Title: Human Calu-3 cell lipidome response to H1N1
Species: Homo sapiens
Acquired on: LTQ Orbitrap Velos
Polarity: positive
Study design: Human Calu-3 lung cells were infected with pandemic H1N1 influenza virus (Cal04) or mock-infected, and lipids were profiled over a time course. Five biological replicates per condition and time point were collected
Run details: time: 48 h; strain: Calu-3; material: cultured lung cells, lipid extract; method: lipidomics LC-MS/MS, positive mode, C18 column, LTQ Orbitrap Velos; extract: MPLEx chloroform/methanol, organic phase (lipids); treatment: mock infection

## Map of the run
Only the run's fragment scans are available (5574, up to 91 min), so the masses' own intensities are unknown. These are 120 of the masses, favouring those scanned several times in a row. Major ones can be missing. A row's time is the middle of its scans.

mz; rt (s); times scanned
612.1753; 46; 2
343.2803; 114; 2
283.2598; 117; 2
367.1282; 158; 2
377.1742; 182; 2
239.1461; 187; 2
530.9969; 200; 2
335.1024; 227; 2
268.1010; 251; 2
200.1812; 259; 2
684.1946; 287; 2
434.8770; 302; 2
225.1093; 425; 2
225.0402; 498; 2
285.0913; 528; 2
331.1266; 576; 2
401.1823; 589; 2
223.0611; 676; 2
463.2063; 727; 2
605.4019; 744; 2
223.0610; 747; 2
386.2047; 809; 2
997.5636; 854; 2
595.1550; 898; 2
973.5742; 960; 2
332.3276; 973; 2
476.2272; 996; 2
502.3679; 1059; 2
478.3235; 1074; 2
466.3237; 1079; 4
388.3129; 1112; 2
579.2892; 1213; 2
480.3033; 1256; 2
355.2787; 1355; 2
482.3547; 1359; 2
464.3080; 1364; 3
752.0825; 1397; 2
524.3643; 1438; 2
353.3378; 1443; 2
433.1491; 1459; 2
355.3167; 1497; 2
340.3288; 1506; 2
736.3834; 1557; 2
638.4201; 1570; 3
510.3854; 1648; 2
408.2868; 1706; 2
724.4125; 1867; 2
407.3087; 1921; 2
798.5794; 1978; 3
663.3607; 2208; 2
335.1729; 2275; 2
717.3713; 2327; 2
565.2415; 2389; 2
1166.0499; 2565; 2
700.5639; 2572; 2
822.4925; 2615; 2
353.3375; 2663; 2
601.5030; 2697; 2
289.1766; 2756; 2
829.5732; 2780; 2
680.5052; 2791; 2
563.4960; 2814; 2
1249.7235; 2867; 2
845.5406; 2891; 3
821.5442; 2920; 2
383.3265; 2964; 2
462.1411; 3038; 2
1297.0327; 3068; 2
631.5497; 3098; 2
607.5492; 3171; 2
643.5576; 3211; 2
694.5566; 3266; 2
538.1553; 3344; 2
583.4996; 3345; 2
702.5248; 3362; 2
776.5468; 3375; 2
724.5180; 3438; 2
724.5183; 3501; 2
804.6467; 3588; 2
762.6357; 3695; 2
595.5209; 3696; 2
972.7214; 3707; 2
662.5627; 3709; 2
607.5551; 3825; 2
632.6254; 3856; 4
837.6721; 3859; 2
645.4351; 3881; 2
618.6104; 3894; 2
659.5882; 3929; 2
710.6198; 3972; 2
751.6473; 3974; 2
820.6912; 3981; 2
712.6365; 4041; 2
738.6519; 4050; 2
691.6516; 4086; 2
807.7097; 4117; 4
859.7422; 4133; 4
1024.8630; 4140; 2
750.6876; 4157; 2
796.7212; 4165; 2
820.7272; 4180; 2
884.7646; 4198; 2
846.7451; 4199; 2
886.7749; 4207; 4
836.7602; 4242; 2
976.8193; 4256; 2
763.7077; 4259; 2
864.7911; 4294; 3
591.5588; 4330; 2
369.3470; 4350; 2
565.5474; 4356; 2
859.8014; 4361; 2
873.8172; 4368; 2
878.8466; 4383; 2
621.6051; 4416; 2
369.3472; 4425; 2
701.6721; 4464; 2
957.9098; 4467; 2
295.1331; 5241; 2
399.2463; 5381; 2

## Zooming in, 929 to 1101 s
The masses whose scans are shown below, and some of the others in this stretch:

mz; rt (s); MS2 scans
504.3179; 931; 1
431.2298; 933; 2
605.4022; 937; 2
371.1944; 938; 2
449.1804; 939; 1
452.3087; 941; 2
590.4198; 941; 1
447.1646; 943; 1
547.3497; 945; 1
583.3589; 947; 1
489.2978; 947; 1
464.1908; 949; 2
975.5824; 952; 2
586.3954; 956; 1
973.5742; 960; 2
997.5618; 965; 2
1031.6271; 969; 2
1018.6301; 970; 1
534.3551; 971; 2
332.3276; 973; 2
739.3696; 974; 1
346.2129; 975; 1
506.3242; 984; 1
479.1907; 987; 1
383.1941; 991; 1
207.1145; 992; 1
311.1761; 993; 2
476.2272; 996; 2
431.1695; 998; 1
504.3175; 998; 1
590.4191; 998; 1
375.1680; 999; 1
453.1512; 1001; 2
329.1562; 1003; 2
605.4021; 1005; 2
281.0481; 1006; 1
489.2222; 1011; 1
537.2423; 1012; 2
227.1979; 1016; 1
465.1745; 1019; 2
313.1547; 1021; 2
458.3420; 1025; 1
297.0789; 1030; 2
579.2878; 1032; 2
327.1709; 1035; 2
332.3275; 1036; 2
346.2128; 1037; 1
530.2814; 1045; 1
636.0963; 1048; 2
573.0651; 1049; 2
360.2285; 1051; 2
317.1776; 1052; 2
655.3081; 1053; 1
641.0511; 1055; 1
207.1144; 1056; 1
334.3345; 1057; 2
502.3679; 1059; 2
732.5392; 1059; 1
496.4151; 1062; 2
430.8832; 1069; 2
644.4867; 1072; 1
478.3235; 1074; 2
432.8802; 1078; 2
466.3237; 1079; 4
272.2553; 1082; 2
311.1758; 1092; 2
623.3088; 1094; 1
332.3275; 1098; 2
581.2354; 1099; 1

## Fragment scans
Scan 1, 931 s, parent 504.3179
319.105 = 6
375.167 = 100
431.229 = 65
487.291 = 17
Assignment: Precursor loses NH3 to 487.291.

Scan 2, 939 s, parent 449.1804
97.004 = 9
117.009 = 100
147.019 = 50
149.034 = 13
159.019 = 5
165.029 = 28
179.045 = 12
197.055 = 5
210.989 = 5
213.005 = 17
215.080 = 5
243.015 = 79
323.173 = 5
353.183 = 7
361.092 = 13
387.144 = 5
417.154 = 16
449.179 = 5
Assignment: Precursor loses CH4O to 417.154. Tentative formulas, best first: C20H31N2NaO6P+ 0.09.

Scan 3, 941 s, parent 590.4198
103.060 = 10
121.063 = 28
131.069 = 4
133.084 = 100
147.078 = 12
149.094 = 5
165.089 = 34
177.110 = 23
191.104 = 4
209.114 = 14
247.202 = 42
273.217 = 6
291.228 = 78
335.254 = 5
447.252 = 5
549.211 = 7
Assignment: Tentative formulas, best first: C30H60N3O6S+ 0.08.

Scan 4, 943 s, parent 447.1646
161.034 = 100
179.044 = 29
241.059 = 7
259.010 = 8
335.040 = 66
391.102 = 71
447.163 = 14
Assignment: Precursor loses C4H8 to 391.102. Tentative formulas, best first: C22H24N4NaO5+ 0.11.

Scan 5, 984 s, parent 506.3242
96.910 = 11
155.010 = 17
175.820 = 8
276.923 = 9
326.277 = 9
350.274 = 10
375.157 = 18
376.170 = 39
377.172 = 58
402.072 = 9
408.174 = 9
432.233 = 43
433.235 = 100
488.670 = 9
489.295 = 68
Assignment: Tentative formulas, best first: C25H49NO7P+ 0.64; C27H44N3O6+ 0.33.

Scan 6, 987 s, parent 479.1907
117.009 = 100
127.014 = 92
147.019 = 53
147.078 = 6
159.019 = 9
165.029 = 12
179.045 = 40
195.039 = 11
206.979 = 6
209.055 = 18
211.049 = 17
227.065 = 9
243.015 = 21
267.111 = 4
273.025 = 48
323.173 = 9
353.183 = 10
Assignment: Likely calcium adduct ion: CaC18H35N2O10+.

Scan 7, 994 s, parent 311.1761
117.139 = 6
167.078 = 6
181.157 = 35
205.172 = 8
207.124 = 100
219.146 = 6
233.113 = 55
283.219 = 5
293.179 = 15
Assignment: Ion formula probably C19H23N2O2+. A better scan would help confirm this. Some main peaks are unassigned, so the spectrum may be mixed.

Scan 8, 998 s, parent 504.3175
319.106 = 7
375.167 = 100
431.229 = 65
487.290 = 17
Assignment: Precursor loses NH3 to 487.290.

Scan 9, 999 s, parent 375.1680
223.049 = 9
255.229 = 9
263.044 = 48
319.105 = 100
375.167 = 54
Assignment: Precursor loses C4H8 to 319.105. Tentative formulas, best first: C16H28N2O6P+ 0.32.

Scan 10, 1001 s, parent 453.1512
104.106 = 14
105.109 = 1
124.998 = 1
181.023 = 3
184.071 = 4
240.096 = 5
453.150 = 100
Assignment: No confident match or formula.

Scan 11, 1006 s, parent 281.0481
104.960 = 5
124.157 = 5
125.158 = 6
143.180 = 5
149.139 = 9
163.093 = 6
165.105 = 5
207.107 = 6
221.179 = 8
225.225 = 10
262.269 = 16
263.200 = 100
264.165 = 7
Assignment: Not annotated.

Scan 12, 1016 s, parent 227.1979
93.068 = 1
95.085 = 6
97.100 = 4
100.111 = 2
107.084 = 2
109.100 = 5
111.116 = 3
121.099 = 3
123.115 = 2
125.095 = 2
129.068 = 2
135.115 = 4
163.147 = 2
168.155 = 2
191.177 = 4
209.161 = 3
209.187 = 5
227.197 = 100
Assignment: Precursor loses H2O to 209.187, 2 H2O to 191.177.

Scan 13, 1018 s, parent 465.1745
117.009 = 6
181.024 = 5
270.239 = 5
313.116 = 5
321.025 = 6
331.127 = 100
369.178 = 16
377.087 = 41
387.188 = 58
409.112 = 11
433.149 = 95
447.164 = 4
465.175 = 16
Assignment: Precursor loses CH4O to 433.149, C4H8 to 409.112. Tentative formulas, best first: C17H30N4O9P+ 0.10.

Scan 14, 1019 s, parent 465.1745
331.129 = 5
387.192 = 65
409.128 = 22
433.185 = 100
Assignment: Tentative formulas, best first: C22H26N4NaO6+ 0.08.

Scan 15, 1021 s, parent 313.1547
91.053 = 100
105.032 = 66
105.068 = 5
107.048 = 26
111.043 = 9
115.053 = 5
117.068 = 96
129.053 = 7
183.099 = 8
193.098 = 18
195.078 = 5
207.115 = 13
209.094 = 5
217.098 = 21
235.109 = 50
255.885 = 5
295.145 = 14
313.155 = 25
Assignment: Precursor loses H2O to 295.145, C6H6 to 235.109.

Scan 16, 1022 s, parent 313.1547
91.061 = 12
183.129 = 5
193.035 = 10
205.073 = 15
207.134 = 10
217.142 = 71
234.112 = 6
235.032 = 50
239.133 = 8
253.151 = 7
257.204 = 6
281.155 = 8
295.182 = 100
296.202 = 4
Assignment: Ion formula probably C18H21N2O3+. Some main peaks are unassigned, so the spectrum may be mixed.

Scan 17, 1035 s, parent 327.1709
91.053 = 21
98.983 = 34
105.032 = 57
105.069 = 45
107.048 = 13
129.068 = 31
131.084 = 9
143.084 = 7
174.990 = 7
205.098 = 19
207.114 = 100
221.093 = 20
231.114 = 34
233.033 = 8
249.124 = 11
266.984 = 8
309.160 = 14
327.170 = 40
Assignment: Precursor loses H2O to 309.160, C6H6 to 249.124. Ion formula probably C19H23N2O3+. A better scan would help confirm this.

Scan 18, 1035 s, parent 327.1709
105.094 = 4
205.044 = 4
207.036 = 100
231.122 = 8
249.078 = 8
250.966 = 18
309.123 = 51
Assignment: Ion formula probably C19H23N2O3+. A better scan would help confirm this. Some main peaks are unassigned, so the spectrum may be mixed.

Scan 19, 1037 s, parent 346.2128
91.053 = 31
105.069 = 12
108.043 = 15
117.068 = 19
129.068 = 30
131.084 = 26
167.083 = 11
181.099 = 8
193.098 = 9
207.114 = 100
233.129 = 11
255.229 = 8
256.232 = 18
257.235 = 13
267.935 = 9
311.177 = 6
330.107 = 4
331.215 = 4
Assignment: Ion formula probably C19H28N3O3+.

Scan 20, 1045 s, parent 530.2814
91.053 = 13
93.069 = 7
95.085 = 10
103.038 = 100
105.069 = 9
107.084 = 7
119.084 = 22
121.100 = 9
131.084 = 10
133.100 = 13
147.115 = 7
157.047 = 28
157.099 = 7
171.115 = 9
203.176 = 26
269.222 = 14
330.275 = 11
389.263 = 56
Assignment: Ion formula probably C22H44NO13+. This spectrum alone may not be enough to confirm it.

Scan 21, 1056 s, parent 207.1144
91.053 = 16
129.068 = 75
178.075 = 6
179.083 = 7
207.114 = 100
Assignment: Precursor loses C6H6 to 129.068. Tentative formulas, best first: C14H16Na+ 0.16.

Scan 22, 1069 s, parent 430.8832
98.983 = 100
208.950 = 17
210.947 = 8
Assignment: Likely inorganic or metal-containing ion.

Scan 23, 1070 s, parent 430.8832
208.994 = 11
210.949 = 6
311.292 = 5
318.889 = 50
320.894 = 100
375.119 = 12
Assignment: Likely inorganic or metal-containing ion. A better scan would help confirm this.

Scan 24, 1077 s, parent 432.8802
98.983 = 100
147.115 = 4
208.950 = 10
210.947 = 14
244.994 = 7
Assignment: Likely inorganic or metal-containing ion.

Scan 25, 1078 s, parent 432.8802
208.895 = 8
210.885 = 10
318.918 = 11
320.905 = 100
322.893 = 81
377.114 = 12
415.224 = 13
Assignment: Likely inorganic or metal-containing ion. A better scan would help confirm this.

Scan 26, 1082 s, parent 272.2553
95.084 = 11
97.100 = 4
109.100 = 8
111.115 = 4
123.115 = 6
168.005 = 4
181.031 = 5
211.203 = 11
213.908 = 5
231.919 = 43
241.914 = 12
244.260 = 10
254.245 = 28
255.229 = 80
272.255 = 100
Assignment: Precursor loses NH3 to 255.229, H2O to 254.245, CO to 244.260.

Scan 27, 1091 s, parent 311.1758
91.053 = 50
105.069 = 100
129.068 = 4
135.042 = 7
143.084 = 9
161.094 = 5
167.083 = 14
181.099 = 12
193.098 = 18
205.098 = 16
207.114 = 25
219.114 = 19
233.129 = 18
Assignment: Precursor loses C6H6 to 233.129. Ion formula probably C19H23N2O2+. A better scan would help confirm this.

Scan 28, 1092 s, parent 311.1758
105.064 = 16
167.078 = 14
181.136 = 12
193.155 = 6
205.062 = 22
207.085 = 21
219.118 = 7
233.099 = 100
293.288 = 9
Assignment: Ion formula probably C19H23N2O2+. A better scan would help confirm this. Some main peaks are unassigned, so the spectrum may be mixed.

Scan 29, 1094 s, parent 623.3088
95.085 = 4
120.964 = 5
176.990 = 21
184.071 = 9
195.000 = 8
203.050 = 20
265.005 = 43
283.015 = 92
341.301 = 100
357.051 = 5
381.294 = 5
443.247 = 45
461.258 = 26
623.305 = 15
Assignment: Precursor loses C6H10O5 to 461.258, C6H12O6 to 443.247.

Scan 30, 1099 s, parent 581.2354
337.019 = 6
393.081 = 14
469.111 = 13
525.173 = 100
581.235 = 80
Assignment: Precursor loses C4H8 to 525.173. Tentative formulas, best first: C27H37N2O12+ 0.12.

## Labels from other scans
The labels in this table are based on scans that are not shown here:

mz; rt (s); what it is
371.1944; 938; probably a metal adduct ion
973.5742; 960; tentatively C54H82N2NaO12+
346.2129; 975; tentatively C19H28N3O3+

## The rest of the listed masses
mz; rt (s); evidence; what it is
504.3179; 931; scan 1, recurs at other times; unknown (perhaps background, or a peak's tail)
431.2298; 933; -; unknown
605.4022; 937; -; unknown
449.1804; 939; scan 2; unknown
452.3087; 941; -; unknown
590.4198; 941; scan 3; unknown
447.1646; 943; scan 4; unknown
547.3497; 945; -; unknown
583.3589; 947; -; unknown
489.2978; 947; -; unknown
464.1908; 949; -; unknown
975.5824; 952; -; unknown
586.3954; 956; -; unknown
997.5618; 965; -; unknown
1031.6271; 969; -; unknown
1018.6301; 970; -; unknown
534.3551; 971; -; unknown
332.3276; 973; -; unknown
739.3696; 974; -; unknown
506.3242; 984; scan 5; unknown
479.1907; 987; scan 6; probably a calcium adduct ion
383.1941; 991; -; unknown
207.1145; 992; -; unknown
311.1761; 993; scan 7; tentatively C19H23N2O2+ (the spectrum may be mixed)
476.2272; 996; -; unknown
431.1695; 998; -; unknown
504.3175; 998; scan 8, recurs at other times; unknown (perhaps background, or a peak's tail)
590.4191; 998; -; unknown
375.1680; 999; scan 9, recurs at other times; unknown (perhaps background, or a peak's tail)
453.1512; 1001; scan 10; unknown
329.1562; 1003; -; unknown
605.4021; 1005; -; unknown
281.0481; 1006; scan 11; unknown
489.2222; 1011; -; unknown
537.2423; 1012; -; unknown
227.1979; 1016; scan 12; unknown
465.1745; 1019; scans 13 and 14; unknown
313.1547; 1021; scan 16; tentatively C18H21N2O3+ (the spectrum may be mixed)
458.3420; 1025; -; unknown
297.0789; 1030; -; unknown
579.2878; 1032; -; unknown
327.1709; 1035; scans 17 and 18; tentatively C19H23N2O3+
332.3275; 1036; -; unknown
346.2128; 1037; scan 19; tentatively C19H28N3O3+
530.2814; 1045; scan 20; tentatively C22H44NO13+
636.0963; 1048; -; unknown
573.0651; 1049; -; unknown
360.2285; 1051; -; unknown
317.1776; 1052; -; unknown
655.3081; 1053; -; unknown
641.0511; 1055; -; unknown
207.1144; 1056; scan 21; unknown
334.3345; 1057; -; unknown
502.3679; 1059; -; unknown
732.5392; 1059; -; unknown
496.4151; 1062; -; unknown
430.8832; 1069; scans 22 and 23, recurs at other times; probably an inorganic or metal-containing ion (perhaps background, or a peak's tail)
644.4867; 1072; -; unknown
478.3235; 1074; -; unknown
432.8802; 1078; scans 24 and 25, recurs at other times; probably an inorganic or metal-containing ion (perhaps background, or a peak's tail)
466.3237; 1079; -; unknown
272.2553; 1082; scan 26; unknown
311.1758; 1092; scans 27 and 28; tentatively C19H23N2O2+
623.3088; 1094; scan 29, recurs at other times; unknown (perhaps background, or a peak's tail)
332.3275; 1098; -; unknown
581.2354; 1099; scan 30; unknown